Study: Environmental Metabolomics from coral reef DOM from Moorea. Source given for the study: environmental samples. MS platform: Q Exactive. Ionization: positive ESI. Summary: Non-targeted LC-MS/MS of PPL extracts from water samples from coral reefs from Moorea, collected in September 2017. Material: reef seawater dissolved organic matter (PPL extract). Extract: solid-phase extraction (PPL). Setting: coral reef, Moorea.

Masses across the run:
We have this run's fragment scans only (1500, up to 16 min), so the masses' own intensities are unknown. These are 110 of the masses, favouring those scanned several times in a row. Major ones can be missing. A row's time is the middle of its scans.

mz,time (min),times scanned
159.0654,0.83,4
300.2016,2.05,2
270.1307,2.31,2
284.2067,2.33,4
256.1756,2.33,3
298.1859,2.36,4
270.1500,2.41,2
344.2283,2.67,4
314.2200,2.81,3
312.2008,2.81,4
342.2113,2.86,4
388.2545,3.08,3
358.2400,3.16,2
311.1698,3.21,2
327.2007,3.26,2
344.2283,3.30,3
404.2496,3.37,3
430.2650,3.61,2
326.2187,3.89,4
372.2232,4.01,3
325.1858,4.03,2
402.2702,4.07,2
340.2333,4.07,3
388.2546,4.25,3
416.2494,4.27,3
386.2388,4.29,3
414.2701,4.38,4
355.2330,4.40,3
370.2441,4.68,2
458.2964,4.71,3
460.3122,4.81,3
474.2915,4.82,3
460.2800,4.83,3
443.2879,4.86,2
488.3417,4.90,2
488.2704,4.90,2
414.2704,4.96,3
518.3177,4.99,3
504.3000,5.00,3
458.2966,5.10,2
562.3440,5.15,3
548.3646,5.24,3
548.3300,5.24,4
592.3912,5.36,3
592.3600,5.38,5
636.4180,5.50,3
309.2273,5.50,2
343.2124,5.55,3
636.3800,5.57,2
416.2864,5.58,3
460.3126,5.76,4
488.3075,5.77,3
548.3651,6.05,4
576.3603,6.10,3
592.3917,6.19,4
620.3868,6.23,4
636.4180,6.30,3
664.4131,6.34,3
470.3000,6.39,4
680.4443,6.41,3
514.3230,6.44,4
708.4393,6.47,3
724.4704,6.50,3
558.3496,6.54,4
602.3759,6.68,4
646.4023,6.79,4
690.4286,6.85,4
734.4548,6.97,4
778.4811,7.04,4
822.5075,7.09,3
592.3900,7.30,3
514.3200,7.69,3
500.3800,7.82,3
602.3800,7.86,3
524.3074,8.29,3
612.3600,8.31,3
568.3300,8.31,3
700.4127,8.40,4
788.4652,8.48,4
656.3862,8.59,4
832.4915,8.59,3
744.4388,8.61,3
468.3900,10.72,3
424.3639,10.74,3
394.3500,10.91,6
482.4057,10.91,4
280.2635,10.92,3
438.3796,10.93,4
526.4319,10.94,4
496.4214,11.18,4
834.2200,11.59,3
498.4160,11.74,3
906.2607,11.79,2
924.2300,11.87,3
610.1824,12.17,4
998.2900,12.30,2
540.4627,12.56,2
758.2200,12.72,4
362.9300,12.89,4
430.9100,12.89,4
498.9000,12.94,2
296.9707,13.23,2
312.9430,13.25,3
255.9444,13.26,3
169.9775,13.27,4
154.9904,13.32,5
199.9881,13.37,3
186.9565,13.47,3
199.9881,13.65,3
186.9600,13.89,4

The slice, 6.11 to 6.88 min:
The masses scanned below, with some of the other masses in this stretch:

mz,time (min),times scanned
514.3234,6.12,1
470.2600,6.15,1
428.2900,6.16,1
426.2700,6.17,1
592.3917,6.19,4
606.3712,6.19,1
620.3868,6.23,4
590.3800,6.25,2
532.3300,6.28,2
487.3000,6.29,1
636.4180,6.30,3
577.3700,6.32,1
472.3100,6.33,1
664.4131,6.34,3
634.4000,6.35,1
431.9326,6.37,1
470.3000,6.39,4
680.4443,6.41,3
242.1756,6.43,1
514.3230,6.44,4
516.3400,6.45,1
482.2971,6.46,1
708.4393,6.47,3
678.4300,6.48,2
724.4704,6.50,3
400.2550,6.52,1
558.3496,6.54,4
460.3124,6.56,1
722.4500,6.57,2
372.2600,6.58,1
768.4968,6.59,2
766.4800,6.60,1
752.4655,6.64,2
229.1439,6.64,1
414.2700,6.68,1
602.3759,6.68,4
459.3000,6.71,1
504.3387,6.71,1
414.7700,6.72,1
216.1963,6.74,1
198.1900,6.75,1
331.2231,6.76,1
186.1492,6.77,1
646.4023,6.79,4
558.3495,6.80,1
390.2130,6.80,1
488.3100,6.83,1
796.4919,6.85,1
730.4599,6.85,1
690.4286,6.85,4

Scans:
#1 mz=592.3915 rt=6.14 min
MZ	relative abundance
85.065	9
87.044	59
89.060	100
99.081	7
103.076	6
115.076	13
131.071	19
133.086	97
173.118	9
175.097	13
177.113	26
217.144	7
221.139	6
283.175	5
Likely formula C26H54O13 ([M+NH4]+, ion C26H58NO13+). Confidence 0.95. Likely class: Organooxygen compounds.
Peak formulas, by exact mass:
  283.175: C12H27O7+
  221.139: C10H21O5+
  217.144: C11H21O4+
  175.097: C8H15O4+
  173.118: C9H17O3+
  131.071: C6H11O3+
  115.076: C6H11O2+
  103.076: C5H11O2+
  99.081: C6H11O+
  89.060: C4H9O2+
  87.044: C4H7O2+
  85.065: C5H9O+

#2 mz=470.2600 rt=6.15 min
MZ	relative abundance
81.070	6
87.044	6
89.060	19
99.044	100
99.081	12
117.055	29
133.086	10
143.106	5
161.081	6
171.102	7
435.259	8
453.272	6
Tentative composition C20H40NO11+. Confidence 0.83.
Peak formulas, by exact mass:
  171.102: C9H15O3+
  161.081: C7H13O4+
  143.106: C8H15O2+
  117.055: C5H9O3+
  99.081: C6H11O+
  99.044: C5H7O2+
  89.060: C4H9O2+
  87.044: C4H7O2+
  81.070: C6H9+

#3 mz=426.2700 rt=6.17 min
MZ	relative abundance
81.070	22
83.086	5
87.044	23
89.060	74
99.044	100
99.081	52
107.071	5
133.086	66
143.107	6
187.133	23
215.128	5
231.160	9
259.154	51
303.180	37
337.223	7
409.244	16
Likely formula C19H36O9 ([M+NH4]+, ion C19H40NO9+). Confidence 0.90.
Peak formulas, by exact mass:
  409.244: C19H37O9+ (NH3 lost)
  337.223: C16H33O7+ (C3H7NO2 lost)
  231.160: C12H23O4+ (C7H17NO5 lost)
  215.128: C11H19O4+
  187.133: C10H19O3+
  143.107: C8H15O2+
  107.071: C4H11O3+
  99.081: C6H11O+
  99.044: C5H7O2+
  89.060: C4H9O2+
  87.044: C4H7O2+
  83.086: C6H11+
  81.070: C6H9+

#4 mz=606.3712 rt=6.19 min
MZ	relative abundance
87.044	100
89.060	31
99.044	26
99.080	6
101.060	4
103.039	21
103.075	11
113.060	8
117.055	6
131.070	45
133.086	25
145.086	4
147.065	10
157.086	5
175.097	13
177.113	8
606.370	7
Likely formula C26H52O14 ([M+NH4]+, ion C26H56NO14+). Confidence 0.92.
Candidates for C26H52O14 [M+NH4]+, with the chance of each:
  CC(=O)OCCOCCOCCOCCOCCOCCOCCOCCOCCOCCOCCOCCO (in silico) (23%)
  something else (77%)
Peak formulas, by exact mass:
  606.370: C26H56NO14+ precursor
  175.097: C8H15O4+
  157.086: C8H13O3+
  147.065: C6H11O4+
  145.086: C7H13O3+
  131.070: C6H11O3+
  117.055: C5H9O3+
  113.060: C6H9O2+
  103.075: C5H11O2+
  103.039: C4H7O3+
  101.060: C5H9O2+
  99.080: C6H11O+
  99.044: C5H7O2+
  89.060: C4H9O2+
  87.044: C4H7O2+

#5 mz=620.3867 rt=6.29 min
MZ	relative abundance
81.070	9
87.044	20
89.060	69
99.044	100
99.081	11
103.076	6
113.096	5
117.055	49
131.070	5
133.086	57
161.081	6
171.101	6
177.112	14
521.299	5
Likely formula C27H54O14 ([M+NH4]+, ion C27H58NO14+). Confidence 0.98.
Peak formulas, by exact mass:
  171.101: C9H15O3+
  161.081: C7H13O4+
  131.070: C6H11O3+
  117.055: C5H9O3+
  113.096: C7H13O+
  103.076: C5H11O2+
  99.081: C6H11O+
  99.044: C5H7O2+
  89.060: C4H9O2+
  87.044: C4H7O2+
  81.070: C6H9+

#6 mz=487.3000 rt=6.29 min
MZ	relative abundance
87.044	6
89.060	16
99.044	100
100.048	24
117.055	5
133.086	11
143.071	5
Fragments with one fitting formula: 143.071 C7H11O3+, 99.044 C5H7O2+, 89.060 C4H9O2+, 87.044 C4H7O2+. Possible markers: 89.060 (polyethylene glycol unit). No confident formula. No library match.

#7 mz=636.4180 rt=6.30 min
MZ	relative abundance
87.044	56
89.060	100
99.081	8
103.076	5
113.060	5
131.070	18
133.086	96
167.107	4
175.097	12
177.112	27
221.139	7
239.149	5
Likely formula C28H58O14 ([M+NH4]+, ion C28H62NO14+). Confidence 0.91. Likely class: Organooxygen compounds.
Candidates for C28H58O14 [M+NH4]+, with the chance of each:
  CCOCCOCCOCCOCCOCCOCCOCCOCCOCCOCCOCCOCCOCCO (19%)
  OCCOCCOCCOCCOCCOCCOCCCCOCCOCCOCCOCCOCCOCCO (in silico) (13%)
  something else (68%)
Peak formulas, by exact mass:
  239.149: C10H23O6+
  221.139: C10H21O5+
  175.097: C8H15O4+
  167.107: C10H15O2+
  131.070: C6H11O3+
  113.060: C6H9O2+
  103.076: C5H11O2+
  99.081: C6H11O+
  89.060: C4H9O2+
  87.044: C4H7O2+

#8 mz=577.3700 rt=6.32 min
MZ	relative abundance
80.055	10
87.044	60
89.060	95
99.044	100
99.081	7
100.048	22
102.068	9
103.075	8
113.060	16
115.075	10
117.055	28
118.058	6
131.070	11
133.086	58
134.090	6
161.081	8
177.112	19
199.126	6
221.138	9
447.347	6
Fragments with one fitting formula: 161.081 C7H13O4+, 131.070 C6H11O3+, 117.055 C5H9O3+, 115.075 C6H11O2+, 113.060 C6H9O2+, 103.075 C5H11O2+, 99.081 C6H11O+, 99.044 C5H7O2+, 89.060 C4H9O2+, 87.044 C4H7O2+. Possible markers: 89.060 (polyethylene glycol unit). No confident formula. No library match.

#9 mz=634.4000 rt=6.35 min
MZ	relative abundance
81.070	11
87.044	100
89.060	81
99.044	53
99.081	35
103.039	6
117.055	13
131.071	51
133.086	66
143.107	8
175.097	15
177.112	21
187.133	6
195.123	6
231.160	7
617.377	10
Likely formula C28H56O14 ([M+NH4]+, ion C28H60NO14+). Confidence 0.99.
Peak formulas, by exact mass:
  617.377: C28H57O14+ (NH3 lost)
  231.160: C12H23O4+
  195.123: C8H19O5+
  187.133: C10H19O3+
  175.097: C8H15O4+
  143.107: C8H15O2+
  131.071: C6H11O3+
  117.055: C5H9O3+
  103.039: C4H7O3+
  99.081: C6H11O+
  99.044: C5H7O2+
  89.060: C4H9O2+
  87.044: C4H7O2+
  81.070: C6H9+

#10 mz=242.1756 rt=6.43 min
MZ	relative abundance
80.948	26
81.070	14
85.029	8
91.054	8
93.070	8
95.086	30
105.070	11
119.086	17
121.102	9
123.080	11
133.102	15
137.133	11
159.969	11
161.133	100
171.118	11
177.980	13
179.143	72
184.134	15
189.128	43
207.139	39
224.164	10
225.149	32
The ion is C13H24NO3+. Confidence 0.99.
Peak formulas, by exact mass:
  225.149: C13H21O3+ (NH3 lost)
  224.164: C13H22NO2+ (H2O lost)
  207.139: C13H19O2+ (H2O + NH3 lost)
  189.128: C13H17O+ (2 H2O + NH3 lost)
  184.134: C10H18NO2+ (C3H6O lost)
  179.143: C12H19O+ (CH5NO2 lost)
  171.118: C13H15+
  161.133: C12H17+
  137.133: C10H17+ (C3H7NO3 lost)
  123.080: C8H11O+ (C5H13NO2 lost)
  121.102: C9H13+ (C4H11NO3 lost)
  119.086: C9H11+
  105.070: C8H9+
  95.086: C7H11+ (C6H13NO3 lost)
  93.070: C7H9+ (C6H15NO3 lost)
  91.054: C7H7+
  85.029: C4H5O2+ (C9H19NO lost)
  81.070: C6H9+ (C7H15NO3 lost)

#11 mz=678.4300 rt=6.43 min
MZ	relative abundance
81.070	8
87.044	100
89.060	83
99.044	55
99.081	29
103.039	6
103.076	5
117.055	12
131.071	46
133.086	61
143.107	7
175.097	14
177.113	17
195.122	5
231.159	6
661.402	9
Likely formula C30H60O15 ([M+NH4]+, ion C30H64NO15+). Confidence 0.98.
Peak formulas, by exact mass:
  661.402: C30H61O15+ (NH3 lost)
  231.159: C12H23O4+
  195.122: C8H19O5+
  175.097: C8H15O4+
  143.107: C8H15O2+
  131.071: C6H11O3+
  117.055: C5H9O3+
  103.076: C5H11O2+
  103.039: C4H7O3+
  99.081: C6H11O+
  99.044: C5H7O2+
  89.060: C4H9O2+
  87.044: C4H7O2+
  81.070: C6H9+

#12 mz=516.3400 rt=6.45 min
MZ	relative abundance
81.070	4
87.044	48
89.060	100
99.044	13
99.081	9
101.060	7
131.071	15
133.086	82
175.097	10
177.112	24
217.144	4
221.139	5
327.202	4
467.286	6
Tentative composition C23H50NO11+. Confidence 0.67.
Candidates for C23H46O11 [M+NH4]+, with the chance of each:
  C=CCOCCOCCOCCOCCOCCOCCOCCOCCOCCOCCO (15%)
  C=C(C)OCCOCCOCCOCCOCCOCCOCCOCCOCCOCCO (in silico) (7%)
  something else (78%)
Peak formulas, by exact mass:
  467.286: C22H43O10+
  327.202: C14H31O8+ (C9H19NO3 lost)
  221.139: C10H21O5+
  217.144: C11H21O4+
  175.097: C8H15O4+
  131.071: C6H11O3+
  101.060: C5H9O2+
  99.081: C6H11O+
  99.044: C5H7O2+
  89.060: C4H9O2+
  87.044: C4H7O2+
  81.070: C6H9+

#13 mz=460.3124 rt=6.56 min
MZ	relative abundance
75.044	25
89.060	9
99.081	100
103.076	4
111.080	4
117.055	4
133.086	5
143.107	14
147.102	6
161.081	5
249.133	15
Tentative composition C20H46NO10+. This spectrum alone may not be enough to confirm it. Confidence 0.76.
Peak formulas, by exact mass:
  249.133: C11H21O6+
  161.081: C7H13O4+
  147.102: C7H15O3+
  143.107: C8H15O2+
  117.055: C5H9O3+
  111.080: C7H11O+
  103.076: C5H11O2+
  99.081: C6H11O+
  89.060: C4H9O2+
  75.044: C3H7O2+

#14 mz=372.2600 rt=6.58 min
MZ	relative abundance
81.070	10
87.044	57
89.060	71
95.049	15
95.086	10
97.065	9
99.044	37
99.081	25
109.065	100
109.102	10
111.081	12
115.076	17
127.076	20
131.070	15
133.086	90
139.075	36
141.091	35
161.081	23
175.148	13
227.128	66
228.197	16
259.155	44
Tentative composition C16H38NO8+. This ion alone may not settle the call. Confidence 0.89.
Peak formulas, by exact mass:
  259.155: C13H23O5+
  228.197: C13H26NO2+
  175.148: C13H19+
  161.081: C7H13O4+
  141.091: C8H13O2+
  139.075: C8H11O2+
  131.070: C6H11O3+
  127.076: C7H11O2+
  115.076: C6H11O2+
  111.081: C7H11O+
  109.102: C8H13+
  109.065: C7H9O+
  99.081: C6H11O+
  99.044: C5H7O2+
  97.065: C6H9O+
  95.086: C7H11+
  95.049: C6H7O+
  89.060: C4H9O2+
  87.044: C4H7O2+
  81.070: C6H9+

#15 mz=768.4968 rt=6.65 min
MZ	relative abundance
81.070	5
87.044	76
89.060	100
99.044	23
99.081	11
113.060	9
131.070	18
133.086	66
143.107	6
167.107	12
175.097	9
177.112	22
Likely formula C34H70O17 ([M+NH4]+, ion C34H74NO17+). Confidence 0.90. Likely class: Organooxygen compounds.
Candidates for C34H70O17 [M+NH4]+, with the chance of each:
  CCC(CO)(COCCOCCOCCOCCOCCOCCOCCO)COCCOCCOCCOCCOCCOCCOCCO (in silico) (7%)
  CCC(COCCOCCOCCOCCO)(COCCOCCOCCOCCOCCO)COCCOCCOCCOCCOCCO (in silico) (4%)
  something else (89%)
Peak formulas, by exact mass:
  175.097: C8H15O4+
  167.107: C10H15O2+
  143.107: C8H15O2+
  131.070: C6H11O3+
  113.060: C6H9O2+
  99.081: C6H11O+
  99.044: C5H7O2+
  89.060: C4H9O2+
  87.044: C4H7O2+
  81.070: C6H9+

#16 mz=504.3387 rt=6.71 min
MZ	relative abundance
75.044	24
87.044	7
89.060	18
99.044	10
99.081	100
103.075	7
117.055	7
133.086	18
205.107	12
Tentative composition C22H50NO11+. This spectrum alone may not be enough to confirm it. Confidence 0.61.
Peak formulas, by exact mass:
  205.107: C9H17O5+
  117.055: C5H9O3+
  103.075: C5H11O2+
  99.081: C6H11O+
  99.044: C5H7O2+
  89.060: C4H9O2+
  87.044: C4H7O2+
  75.044: C3H7O2+

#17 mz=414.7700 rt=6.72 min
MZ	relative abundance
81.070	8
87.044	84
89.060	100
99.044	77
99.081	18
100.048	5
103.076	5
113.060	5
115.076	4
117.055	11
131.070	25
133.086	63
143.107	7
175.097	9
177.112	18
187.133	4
Fragments with one fitting formula: 143.107 C8H15O2+, 131.070 C6H11O3+, 117.055 C5H9O3+, 99.081 C6H11O+, 99.044 C5H7O2+, 89.060 C4H9O2+, 87.044 C4H7O2+, 81.070 C6H9+. Possible markers: 89.060 (polyethylene glycol unit). No confident formula. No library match.

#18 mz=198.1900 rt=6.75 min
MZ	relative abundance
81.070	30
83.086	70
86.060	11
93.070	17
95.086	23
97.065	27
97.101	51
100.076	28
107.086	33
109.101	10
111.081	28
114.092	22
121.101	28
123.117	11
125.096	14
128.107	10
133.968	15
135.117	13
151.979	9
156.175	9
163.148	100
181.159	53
No confident formula. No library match.

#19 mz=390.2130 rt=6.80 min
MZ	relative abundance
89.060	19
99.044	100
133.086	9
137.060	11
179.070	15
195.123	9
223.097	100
The ion is C18H32NO8+. This ion alone may not settle the call. Confidence 0.92.
Peak formulas, by exact mass:
  195.123: C8H19O5+ (C10H13NO3 lost)
  179.070: C10H11O3+
  137.060: C8H9O2+
  99.044: C5H7O2+
  89.060: C4H9O2+

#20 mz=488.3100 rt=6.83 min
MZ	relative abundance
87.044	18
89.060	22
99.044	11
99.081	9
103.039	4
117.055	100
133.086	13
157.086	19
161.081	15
Fragments with one fitting formula: 161.081 C7H13O4+, 157.086 C8H13O3+, 117.055 C5H9O3+, 99.081 C6H11O+, 99.044 C5H7O2+, 89.060 C4H9O2+, 87.044 C4H7O2+. Possible markers: 89.060 (polyethylene glycol unit). No confident formula. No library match.

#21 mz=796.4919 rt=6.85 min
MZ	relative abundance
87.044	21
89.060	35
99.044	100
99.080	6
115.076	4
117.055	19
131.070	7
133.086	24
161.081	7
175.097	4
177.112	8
Tentative composition C35H74NO18+. Confidence 0.75.
Peak formulas, by exact mass:
  175.097: C8H15O4+
  161.081: C7H13O4+
  131.070: C6H11O3+
  117.055: C5H9O3+
  115.076: C6H11O2+
  99.080: C6H11O+
  99.044: C5H7O2+
  89.060: C4H9O2+
  87.044: C4H7O2+

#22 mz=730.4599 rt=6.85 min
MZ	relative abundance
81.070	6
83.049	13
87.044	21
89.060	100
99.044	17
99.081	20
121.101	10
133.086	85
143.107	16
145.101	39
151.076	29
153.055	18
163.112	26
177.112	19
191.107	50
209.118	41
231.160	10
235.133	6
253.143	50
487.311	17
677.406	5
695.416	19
Candidate ion formulas, none certain: C34H68NO15+ 0.58. Top candidate: [M+NH4]+ of C34H64O15. If C34H68NO15+: assigned ions: 487.311 C22H47O11+, 253.143 C14H21O4+, 235.133 C14H19O3+, 231.160 C12H23O4+, 209.118 C12H17O3+, 191.107 C12H15O2+, 163.112 C11H15O+, 153.055 C8H9O3+, 151.076 C9H11O2+, 145.101 C11H13+, 143.107 C8H15O2+, 121.101 C9H13+, 99.081 C6H11O+, 99.044 C5H7O2+, 89.060 C4H9O2+, 87.044 C4H7O2+, 83.049 C5H7O+, 81.070 C6H9+. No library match.

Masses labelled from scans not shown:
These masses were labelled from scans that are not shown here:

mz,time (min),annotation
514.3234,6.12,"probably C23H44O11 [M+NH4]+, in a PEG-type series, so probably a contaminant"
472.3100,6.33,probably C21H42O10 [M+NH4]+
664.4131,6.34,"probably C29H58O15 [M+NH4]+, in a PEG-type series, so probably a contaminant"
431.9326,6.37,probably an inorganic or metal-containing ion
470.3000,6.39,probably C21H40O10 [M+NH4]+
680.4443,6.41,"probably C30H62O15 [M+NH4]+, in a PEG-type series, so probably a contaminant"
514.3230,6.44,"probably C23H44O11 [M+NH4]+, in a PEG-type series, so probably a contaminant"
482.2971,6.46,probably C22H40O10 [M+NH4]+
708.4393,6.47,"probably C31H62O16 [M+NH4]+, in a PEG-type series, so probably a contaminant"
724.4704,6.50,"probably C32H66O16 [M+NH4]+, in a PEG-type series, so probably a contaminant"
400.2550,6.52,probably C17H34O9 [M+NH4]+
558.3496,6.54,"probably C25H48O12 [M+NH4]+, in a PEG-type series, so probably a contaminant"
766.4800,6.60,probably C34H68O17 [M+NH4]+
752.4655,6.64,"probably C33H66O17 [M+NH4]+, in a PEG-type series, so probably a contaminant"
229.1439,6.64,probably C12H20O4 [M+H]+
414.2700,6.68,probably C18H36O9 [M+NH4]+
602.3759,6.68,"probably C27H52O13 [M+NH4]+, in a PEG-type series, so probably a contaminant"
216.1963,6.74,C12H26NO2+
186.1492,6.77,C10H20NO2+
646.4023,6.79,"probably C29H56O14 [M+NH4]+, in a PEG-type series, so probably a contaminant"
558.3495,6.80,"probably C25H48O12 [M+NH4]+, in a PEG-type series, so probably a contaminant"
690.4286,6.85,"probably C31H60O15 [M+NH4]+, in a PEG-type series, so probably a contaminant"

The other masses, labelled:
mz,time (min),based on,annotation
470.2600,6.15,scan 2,tentatively C20H40NO11+
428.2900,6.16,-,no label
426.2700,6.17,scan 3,"probably C19H36O9 [M+NH4]+, in a PEG-type series, so probably a contaminant"
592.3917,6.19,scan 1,"probably C26H54O13 [M+NH4]+, in a PEG-type series, so probably a contaminant"
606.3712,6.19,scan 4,probably C26H52O14 [M+NH4]+
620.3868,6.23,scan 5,"probably C27H54O14 [M+NH4]+, in a PEG-type series, so probably a contaminant"
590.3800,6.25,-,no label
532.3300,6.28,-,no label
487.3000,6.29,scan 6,no label
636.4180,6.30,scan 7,"probably C28H58O14 [M+NH4]+, in a PEG-type series, so probably a contaminant"
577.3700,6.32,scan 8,no label
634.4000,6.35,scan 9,probably C28H56O14 [M+NH4]+
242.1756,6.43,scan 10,C13H24NO3+
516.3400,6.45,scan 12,tentatively C23H50NO11+
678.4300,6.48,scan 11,probably C30H60O15 [M+NH4]+
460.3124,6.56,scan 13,tentatively C20H46NO10+
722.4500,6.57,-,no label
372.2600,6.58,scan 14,tentatively C16H38NO8+
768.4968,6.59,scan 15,"probably C34H70O17 [M+NH4]+, in a PEG-type series, so probably a contaminant"
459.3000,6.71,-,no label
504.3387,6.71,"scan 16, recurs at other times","tentatively C22H50NO11+ (perhaps background, or a peak's tail)"
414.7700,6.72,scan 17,no label
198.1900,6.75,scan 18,no label
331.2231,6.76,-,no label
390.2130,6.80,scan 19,probably C18H32NO8+
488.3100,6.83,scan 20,no label
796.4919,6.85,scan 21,"tentatively C35H74NO18+, in a PEG-type series, so probably a contaminant"
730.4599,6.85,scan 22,no label